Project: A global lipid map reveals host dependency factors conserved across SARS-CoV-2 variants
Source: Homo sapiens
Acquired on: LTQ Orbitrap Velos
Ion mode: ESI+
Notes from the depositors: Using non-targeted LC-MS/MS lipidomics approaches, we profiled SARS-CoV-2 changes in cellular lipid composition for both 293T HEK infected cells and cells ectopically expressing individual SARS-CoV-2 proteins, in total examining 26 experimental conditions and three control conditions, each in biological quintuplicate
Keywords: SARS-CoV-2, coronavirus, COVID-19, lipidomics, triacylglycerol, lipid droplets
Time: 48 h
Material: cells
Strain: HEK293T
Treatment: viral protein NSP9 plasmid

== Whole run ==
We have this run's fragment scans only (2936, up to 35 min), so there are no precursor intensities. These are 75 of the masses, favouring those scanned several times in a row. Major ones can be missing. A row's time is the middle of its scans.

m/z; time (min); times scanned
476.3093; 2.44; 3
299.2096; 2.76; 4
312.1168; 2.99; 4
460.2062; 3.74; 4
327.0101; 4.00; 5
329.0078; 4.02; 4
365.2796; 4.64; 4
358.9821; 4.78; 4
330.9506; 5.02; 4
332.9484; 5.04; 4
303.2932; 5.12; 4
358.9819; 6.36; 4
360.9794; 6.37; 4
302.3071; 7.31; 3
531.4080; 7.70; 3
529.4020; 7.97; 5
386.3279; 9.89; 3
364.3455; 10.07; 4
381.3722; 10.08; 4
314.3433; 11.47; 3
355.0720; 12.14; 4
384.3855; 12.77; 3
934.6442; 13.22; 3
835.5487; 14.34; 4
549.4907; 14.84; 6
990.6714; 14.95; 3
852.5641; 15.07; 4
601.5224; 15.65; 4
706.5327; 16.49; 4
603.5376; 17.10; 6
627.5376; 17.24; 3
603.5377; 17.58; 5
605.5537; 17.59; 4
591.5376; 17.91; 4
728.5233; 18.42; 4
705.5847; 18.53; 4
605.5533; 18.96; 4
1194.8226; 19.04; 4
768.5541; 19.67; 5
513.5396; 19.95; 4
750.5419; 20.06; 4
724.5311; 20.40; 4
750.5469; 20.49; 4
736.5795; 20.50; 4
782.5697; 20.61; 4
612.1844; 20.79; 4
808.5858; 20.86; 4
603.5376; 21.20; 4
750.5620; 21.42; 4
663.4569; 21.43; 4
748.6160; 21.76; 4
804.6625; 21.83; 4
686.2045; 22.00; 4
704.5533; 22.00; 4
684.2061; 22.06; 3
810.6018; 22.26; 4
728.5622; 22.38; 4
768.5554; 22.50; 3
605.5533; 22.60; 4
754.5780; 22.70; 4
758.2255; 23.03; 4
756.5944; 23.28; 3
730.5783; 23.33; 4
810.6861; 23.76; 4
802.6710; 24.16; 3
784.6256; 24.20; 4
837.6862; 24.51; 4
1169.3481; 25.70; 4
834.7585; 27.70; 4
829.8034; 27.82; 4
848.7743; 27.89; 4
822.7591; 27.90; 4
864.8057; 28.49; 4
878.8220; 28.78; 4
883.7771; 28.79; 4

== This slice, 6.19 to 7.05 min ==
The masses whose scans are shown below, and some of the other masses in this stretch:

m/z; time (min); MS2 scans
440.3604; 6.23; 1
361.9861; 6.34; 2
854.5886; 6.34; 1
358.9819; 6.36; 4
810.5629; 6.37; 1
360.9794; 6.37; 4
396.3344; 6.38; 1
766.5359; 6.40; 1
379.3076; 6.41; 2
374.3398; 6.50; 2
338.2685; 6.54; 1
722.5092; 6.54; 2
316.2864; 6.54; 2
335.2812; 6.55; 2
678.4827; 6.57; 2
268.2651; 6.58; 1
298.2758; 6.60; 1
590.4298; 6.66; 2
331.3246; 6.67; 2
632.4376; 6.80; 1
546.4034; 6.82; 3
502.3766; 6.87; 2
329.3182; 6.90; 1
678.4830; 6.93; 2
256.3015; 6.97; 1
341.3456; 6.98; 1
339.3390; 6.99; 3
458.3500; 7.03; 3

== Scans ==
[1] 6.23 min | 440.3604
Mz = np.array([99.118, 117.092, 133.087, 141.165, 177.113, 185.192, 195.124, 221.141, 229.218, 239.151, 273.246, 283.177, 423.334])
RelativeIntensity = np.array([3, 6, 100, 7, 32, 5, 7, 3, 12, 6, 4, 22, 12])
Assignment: Likely formula C22H46O7 ([M+NH4]+, ion C22H50NO7+).
Peak assignments:
  423.334 C22H47O7+ (loss of NH3)
  283.177 C12H27O7+
  239.151 C10H23O6+
  229.218 C14H29O2+
  195.124 C8H19O5+
  185.192 C12H25O+
  177.113 C8H17O4+
  141.165 C10H21+
  133.087 C6H13O3+
  117.092 C6H13O2+
Possible structures for C22H46O7 [M+NH4]+ (probability):
  CCCCCCCCCCOCCOCCOCCOCCOCCOCCO 0.48
  CC(C)CCCCCCCOCCOCCOCCOCCOCCOCCO 0.05
  none of these 0.47

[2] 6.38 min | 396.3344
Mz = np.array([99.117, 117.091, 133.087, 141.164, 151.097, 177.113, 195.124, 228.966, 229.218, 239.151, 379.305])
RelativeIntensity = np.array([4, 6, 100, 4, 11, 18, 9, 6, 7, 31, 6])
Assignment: Likely formula C20H42O6 ([M+NH4]+, ion C20H46NO6+). Likely class: Organooxygen compounds.
Peak assignments:
  239.151 C10H23O6+
  195.124 C8H19O5+
  177.113 C8H17O4+
  151.097 C6H15O4+
  141.164 C10H21+
  133.087 C6H13O3+
  117.091 C6H13O2+
Possible structures for C20H42O6 [M+NH4]+ (probability):
  2-[2-[2-[2-(2-decoxyethoxy)ethoxy]ethoxy]ethoxy]ethanol, CCCCCCCCCCOCCOCCOCCOCCOCCO 0.46
  CCCCCC(C)CCCOCCOCCOCCOCCOCCO 0.05
  CCCCCCC(C)CCOCCOCCOCCOCCOCCO 0.05
  CC(C)CCCCCCCOCCOCCOCCOCCOCCO 0.04
  CCCCCCCC(C)COCCOCCOCCOCCOCCO 0.03
  none of these 0.37

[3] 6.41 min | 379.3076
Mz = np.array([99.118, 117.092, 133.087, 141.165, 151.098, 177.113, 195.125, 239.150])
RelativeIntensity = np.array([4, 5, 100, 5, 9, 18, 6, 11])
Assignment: Elutes with scan 2, and together they fit one molecule, C20H42O6, as [M+NH4]+ there and [M+H]+ here. Tentatively 2-[2-[2-[2-(2-decoxyethoxy)ethoxy]ethoxy]ethoxy]ethanol, CCCCCCCCCCOCCOCCOCCOCCOCCO or a related isomer (C20H42O6, [M+H]+). Likely class: Organooxygen compounds.
Peak assignments:
  239.150 C10H23O6+
  195.125 C8H19O5+
  177.113 C8H17O4+
  151.098 C6H15O4+
  141.165 C10H21+
  133.087 C6H13O3+
  117.092 C6H13O2+

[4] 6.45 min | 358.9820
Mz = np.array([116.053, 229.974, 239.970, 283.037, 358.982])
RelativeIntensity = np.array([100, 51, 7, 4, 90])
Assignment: Probably not a sample metabolite as such: aluminium adduct ion, AlC15H8O7S+.

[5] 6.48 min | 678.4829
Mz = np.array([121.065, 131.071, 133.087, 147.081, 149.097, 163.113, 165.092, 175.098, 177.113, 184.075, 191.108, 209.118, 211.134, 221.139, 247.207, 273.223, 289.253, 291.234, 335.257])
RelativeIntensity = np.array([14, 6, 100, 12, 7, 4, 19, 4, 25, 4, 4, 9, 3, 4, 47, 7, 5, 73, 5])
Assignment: Tentatively CCCCCCCCCc1ccc(OCCOCCOCCOCCOCCOCCOCCOCCOCCOCCO)cc1 or a related isomer (C35H64O11, [M+NH4]+). Likely class: Phenol ethers.
Peak assignments:
  291.234 C19H31O2+
  289.253 C20H33O+
  273.223 C19H29O+
  247.207 C17H27O+
  221.139 C10H21O5+
  209.118 C12H17O3+
  177.113 C8H17O4+
  175.098 C8H15O4+
  165.092 C10H13O2+
  149.097 C10H13O+
  147.081 C10H11O+
  133.087 C6H13O3+
  131.071 C6H11O3+
  121.065 C8H9O+
Possible structures for C35H64O11 [M+NH4]+ (probability):
  CCCCCCCCCc1ccc(OCCOCCOCCOCCOCCOCCOCCOCCOCCOCCO)cc1 0.34
  CC(C)CC(C)CC(C)c1ccc(OCCOCCOCCOCCOCCOCCOCCOCCOCCOCCO)cc1 0.06
  CCC(C)CCC(CC)c1ccc(OCCOCCOCCOCCOCCOCCOCCOCCOCCOCCO)cc1 0.06
  CCCCCCC(C)(C)c1ccc(OCCOCCOCCOCCOCCOCCOCCOCCOCCOCCO)cc1 0.04
  CC(C)CCCCCCc1ccc(OCCOCCOCCOCCOCCOCCOCCOCCOCCOCCO)cc1 0.03
  none of these 0.47

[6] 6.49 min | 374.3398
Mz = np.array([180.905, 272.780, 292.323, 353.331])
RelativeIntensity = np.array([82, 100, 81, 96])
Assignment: Ion formula probably C20H44N3O3+. This ion alone may not settle the call.

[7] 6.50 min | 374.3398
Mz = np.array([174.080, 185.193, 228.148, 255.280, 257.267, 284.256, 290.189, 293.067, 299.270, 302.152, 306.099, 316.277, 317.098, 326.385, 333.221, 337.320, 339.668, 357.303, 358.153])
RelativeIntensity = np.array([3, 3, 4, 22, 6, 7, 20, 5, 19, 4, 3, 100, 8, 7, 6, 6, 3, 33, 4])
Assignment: Ion formula probably C20H44N3O3+. This ion alone may not settle the call. Some main peaks are unassigned, so the spectrum may be mixed.

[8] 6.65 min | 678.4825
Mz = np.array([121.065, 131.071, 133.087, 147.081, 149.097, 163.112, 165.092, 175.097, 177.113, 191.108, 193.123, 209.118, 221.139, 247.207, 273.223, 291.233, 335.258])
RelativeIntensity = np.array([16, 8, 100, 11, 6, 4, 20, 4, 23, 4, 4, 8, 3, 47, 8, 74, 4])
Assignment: Tentatively CCCCCCCCCc1ccc(OCCOCCOCCOCCOCCOCCOCCOCCOCCOCCO)cc1 or a related isomer (C35H64O11, [M+NH4]+). Likely class: Phenol ethers.
Peak assignments:
  291.233 C19H31O2+
  273.223 C19H29O+
  247.207 C17H27O+
  209.118 C12H17O3+
  191.108 C12H15O2+
  177.113 C8H17O4+
  175.097 C8H15O4+
  165.092 C10H13O2+
  163.112 C11H15O+
  149.097 C10H13O+
  147.081 C10H11O+
  133.087 C6H13O3+
  131.071 C6H11O3+
  121.065 C8H9O+
Possible structures for C35H64O11 [M+NH4]+ (probability):
  CCCCCCCCCc1ccc(OCCOCCOCCOCCOCCOCCOCCOCCOCCOCCO)cc1 0.34
  CC(C)CC(C)CC(C)c1ccc(OCCOCCOCCOCCOCCOCCOCCOCCOCCOCCO)cc1 0.06
  CCC(C)CCC(CC)c1ccc(OCCOCCOCCOCCOCCOCCOCCOCCOCCOCCO)cc1 0.06
  CCCCCCC(C)(C)c1ccc(OCCOCCOCCOCCOCCOCCOCCOCCOCCOCCO)cc1 0.04
  CC(C)CCCCCCc1ccc(OCCOCCOCCOCCOCCOCCOCCOCCOCCOCCO)cc1 0.03
  none of these 0.47

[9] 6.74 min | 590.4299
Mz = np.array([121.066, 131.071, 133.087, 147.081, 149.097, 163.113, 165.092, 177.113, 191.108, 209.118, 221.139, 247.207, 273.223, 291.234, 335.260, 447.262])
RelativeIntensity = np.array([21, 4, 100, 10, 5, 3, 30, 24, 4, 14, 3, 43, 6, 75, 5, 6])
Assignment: Tentatively CCCCCCCCCc1ccc(OCCOCCOCCOCCOCCOCCOCCOCCO)cc1 or a related isomer (C31H56O9, [M+NH4]+).
Peak assignments:
  447.262 C22H39O9+
  291.234 C19H31O2+
  273.223 C19H29O+
  247.207 C17H27O+
  209.118 C12H17O3+
  191.108 C12H15O2+
  165.092 C10H13O2+
  149.097 C10H13O+
  147.081 C10H11O+
  131.071 C6H11O3+
  121.066 C8H9O+
Possible structures for C31H56O9 [M+NH4]+ (probability):
  CCCCCCCCCc1ccc(OCCOCCOCCOCCOCCOCCOCCOCCO)cc1 0.32
  CCCCCCC(C)(C)c1ccc(OCCOCCOCCOCCOCCOCCOCCOCCO)cc1 0.06
  CCC(C)CCC(CC)c1ccc(OCCOCCOCCOCCOCCOCCOCCOCCO)cc1 0.04
  CCCCC(CCCC)c1ccc(OCCOCCOCCOCCOCCOCCOCCOCCO)cc1 0.04
  CCCCCC(C)(CC)c1ccc(OCCOCCOCCOCCOCCOCCOCCOCCO)cc1 0.03
  none of these 0.51

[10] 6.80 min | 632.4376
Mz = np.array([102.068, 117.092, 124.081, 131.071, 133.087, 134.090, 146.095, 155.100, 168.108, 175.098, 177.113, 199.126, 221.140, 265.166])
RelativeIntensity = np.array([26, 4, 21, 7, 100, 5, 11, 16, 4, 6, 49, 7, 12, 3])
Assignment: Fragments with one fitting formula: 133.087 C6H13O3+, 131.071 C6H11O3+. Often a marker: 133.087 (polyethylene glycol unit); isomers are possible.

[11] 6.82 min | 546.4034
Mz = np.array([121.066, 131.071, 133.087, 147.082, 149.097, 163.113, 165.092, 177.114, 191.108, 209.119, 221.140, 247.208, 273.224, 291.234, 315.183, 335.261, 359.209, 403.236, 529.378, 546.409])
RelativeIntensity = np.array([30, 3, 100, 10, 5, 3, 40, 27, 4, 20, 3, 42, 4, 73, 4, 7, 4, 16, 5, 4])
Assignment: Tentatively CCCCCCCCCc1ccc(OCCOCCOCCOCCOCCOCCOCCO)cc1 or a related isomer (C29H52O8, [M+NH4]+).
Peak assignments:
  546.409 precursor
  403.236 C20H35O8+
  315.183 C16H27O6+
  291.234 C19H31O2+
  247.208 C17H27O+
  209.119 C12H17O3+
  191.108 C12H15O2+
  165.092 C10H13O2+
  149.097 C10H13O+
  147.082 C10H11O+
  121.066 C8H9O+
Possible structures for C29H52O8 [M+NH4]+ (probability):
  CCCCCCCCCc1ccc(OCCOCCOCCOCCOCCOCCOCCO)cc1 0.21
  CCCCCCC(C)(C)c1ccc(OCCOCCOCCOCCOCCOCCOCCO)cc1 0.17
  none of these 0.62

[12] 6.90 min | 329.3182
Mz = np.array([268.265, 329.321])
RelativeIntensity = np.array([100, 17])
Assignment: Composition C19H41N2O2+; not identified further.
Peak assignments:
  329.321 precursor
  268.265 C17H34NO+ (loss of C2H7NO)

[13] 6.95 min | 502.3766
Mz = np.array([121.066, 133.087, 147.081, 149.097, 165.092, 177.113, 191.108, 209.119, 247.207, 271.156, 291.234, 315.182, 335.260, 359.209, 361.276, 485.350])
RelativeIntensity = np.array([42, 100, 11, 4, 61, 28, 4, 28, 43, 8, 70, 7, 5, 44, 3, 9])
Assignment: Composition C27H52NO7+; not identified further. Likely class: Benzene and substituted derivatives.
Peak assignments:
  485.350 C27H49O7+ (loss of NH3)
  359.209 C18H31O7+
  315.182 C16H27O6+
  271.156 C14H23O5+
  247.207 C17H27O+
  209.119 C12H17O3+
  165.092 C10H13O2+
  149.097 C10H13O+
  147.081 C10H11O+
  121.066 C8H9O+

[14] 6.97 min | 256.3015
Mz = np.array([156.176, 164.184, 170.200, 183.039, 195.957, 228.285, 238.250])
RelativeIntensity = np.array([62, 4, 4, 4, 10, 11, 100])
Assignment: Ion formula probably C17H38N+. Some main peaks are unassigned, so the spectrum may be mixed.

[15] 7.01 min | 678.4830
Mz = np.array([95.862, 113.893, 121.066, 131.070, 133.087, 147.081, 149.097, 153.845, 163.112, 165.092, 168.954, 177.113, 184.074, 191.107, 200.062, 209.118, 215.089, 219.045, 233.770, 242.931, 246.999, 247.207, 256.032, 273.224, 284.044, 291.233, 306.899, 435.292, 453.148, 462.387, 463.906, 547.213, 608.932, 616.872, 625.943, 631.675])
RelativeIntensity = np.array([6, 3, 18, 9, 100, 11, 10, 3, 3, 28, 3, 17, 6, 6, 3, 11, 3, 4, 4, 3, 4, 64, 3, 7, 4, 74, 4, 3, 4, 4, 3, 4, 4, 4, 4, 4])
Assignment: Tentatively CCCCCCCCCc1ccc(OCCOCCOCCOCCOCCOCCOCCOCCOCCOCCO)cc1 or a related isomer (C35H64O11, [M+NH4]+).
Peak assignments:
  291.233 C19H31O2+
  247.207 C17H27O+
  209.118 C12H17O3+
  191.107 C12H15O2+
  177.113 C8H17O4+
  165.092 C10H13O2+
  149.097 C10H13O+
  147.081 C10H11O+
  133.087 C6H13O3+
  131.070 C6H11O3+
  121.066 C8H9O+
Possible structures for C35H64O11 [M+NH4]+ (probability):
  CCCCCCCCCc1ccc(OCCOCCOCCOCCOCCOCCOCCOCCOCCOCCO)cc1 0.34
  CC(C)CC(C)CC(C)c1ccc(OCCOCCOCCOCCOCCOCCOCCOCCOCCOCCO)cc1 0.06
  CCC(C)CCC(CC)c1ccc(OCCOCCOCCOCCOCCOCCOCCOCCOCCOCCO)cc1 0.06
  CCCCCCC(C)(C)c1ccc(OCCOCCOCCOCCOCCOCCOCCOCCOCCOCCO)cc1 0.04
  CC(C)CCCCCCc1ccc(OCCOCCOCCOCCOCCOCCOCCOCCOCCOCCO)cc1 0.03
  none of these 0.47

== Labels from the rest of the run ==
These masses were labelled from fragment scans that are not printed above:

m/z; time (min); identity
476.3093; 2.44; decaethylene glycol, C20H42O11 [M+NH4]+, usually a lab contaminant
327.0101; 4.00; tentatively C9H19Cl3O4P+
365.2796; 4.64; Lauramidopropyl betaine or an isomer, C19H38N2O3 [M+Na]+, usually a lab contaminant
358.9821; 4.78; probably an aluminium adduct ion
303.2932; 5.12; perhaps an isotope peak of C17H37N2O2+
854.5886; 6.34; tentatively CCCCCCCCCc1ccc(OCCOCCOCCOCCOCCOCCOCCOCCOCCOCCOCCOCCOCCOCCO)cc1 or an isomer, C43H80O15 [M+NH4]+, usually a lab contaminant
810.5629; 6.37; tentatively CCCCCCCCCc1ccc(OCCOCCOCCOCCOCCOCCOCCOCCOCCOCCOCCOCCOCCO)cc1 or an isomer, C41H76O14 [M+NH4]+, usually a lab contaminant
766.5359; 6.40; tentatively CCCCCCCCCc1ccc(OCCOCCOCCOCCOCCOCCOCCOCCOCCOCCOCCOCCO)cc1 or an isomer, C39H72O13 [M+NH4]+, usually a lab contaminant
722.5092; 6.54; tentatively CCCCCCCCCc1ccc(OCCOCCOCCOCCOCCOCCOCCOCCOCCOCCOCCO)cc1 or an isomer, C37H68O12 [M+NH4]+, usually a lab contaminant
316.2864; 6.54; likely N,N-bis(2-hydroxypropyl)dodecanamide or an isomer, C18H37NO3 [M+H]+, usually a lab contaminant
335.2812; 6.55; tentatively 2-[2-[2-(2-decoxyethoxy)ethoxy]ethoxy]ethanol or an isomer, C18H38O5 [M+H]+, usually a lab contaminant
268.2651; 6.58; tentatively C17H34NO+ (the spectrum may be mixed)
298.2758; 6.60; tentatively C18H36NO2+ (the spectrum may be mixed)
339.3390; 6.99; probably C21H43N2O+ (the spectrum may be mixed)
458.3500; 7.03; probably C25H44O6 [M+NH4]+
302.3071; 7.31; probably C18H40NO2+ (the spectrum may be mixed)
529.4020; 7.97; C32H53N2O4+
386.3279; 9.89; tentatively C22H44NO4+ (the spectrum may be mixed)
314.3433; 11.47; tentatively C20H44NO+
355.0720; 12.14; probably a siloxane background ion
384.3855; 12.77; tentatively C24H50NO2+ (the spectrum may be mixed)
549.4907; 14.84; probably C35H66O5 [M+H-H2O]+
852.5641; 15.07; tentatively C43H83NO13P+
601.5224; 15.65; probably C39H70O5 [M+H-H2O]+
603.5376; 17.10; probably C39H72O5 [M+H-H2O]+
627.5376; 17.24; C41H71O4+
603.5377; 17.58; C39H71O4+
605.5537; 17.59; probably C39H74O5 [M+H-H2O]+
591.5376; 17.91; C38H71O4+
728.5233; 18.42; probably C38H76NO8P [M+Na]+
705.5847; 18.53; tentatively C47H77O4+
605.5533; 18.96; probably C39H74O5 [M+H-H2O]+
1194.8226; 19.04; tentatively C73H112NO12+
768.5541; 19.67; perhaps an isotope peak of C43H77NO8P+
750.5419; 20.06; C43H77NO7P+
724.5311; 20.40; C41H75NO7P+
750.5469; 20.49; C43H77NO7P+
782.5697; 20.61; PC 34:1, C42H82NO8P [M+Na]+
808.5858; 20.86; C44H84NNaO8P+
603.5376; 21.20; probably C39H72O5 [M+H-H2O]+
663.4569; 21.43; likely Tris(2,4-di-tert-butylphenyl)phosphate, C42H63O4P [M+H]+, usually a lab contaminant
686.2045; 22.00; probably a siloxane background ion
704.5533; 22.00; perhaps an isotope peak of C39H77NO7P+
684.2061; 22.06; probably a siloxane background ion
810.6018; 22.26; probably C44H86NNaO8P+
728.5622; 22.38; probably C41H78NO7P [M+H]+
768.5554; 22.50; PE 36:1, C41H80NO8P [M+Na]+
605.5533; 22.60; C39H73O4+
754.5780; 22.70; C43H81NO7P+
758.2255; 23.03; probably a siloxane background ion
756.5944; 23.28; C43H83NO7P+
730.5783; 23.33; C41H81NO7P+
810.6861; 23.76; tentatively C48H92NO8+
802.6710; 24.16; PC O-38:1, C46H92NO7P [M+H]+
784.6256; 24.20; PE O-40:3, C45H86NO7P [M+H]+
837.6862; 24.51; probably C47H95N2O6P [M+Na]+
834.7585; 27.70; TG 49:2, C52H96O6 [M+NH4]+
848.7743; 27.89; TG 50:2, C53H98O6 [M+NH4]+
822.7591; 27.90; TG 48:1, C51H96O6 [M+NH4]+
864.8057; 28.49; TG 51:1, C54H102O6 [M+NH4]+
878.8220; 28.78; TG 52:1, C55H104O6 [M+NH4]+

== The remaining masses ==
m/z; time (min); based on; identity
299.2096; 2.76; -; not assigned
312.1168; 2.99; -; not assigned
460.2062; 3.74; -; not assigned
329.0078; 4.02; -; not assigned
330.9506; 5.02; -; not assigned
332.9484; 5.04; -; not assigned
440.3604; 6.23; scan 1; probably C22H46O7 [M+NH4]+, in a PEG-type series, so probably a contaminant
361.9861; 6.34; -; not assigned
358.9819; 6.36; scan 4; probably an aluminium adduct ion
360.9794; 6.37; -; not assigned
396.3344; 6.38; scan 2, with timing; probably [M+NH4]+ of the molecule that gives 379.3076 (C20H42O6), usually a lab contaminant
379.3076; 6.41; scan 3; tentatively 2-[2-[2-[2-(2-decoxyethoxy)ethoxy]ethoxy]ethoxy]ethanol or an isomer, C20H42O6 [M+H]+, usually a lab contaminant
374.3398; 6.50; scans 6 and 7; tentatively C20H44N3O3+
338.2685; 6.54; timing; probably [M+Na]+ of the molecule that gives 316.2864 (likely N,N-bis(2-hydroxypropyl)dodecanamide or an isomer), usually a lab contaminant
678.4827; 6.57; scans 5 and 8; tentatively CCCCCCCCCc1ccc(OCCOCCOCCOCCOCCOCCOCCOCCOCCOCCO)cc1 or an isomer, C35H64O11 [M+NH4]+, usually a lab contaminant
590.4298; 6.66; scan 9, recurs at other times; tentatively CCCCCCCCCc1ccc(OCCOCCOCCOCCOCCOCCOCCOCCO)cc1 or an isomer, C31H56O9 [M+NH4]+, usually a lab contaminant (perhaps background, or a peak's tail)
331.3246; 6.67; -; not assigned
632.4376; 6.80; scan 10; not assigned
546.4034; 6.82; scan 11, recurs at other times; tentatively CCCCCCCCCc1ccc(OCCOCCOCCOCCOCCOCCOCCO)cc1 or an isomer, C29H52O8 [M+NH4]+, usually a lab contaminant (perhaps background, or a peak's tail)
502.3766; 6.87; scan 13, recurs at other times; C27H52NO7+ (perhaps background, or a peak's tail)
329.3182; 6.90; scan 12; C19H41N2O2+
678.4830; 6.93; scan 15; tentatively CCCCCCCCCc1ccc(OCCOCCOCCOCCOCCOCCOCCOCCOCCOCCO)cc1 or an isomer, C35H64O11 [M+NH4]+, usually a lab contaminant
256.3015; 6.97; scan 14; tentatively C17H38N+ (the spectrum may be mixed)
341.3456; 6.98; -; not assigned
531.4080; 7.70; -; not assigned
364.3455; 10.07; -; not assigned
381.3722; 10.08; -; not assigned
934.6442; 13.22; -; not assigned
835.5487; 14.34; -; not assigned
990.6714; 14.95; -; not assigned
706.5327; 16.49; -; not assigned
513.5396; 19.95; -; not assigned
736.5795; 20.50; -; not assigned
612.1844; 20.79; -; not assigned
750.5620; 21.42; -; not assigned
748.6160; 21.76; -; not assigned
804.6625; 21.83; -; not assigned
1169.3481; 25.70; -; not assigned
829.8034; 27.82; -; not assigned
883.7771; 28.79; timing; probably [M+Na]+ of the molecule that gives 878.8220 (TG 52:1)

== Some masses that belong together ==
- At 6.41 min, 2 masses probably come from one molecule, tentatively 2-[2-[2-[2-(2-decoxyethoxy)ethoxy]ethoxy]ethoxy]ethanol or an isomer (C20H42O6), usually a lab contaminant: 379.3076 [M+H]+ and 396.3344 [M+NH4]+.
- At 6.54 min, 2 masses probably come from one molecule, likely N,N-bis(2-hydroxypropyl)dodecanamide or an isomer (C18H37NO3), usually a lab contaminant: 316.2864 [M+H]+ and 338.2685 [M+Na]+.
- At 28.78 min, 2 masses probably come from one molecule, TG 52:1 (C55H104O6): 878.8220 [M+NH4]+ and 883.7771 [M+Na]+.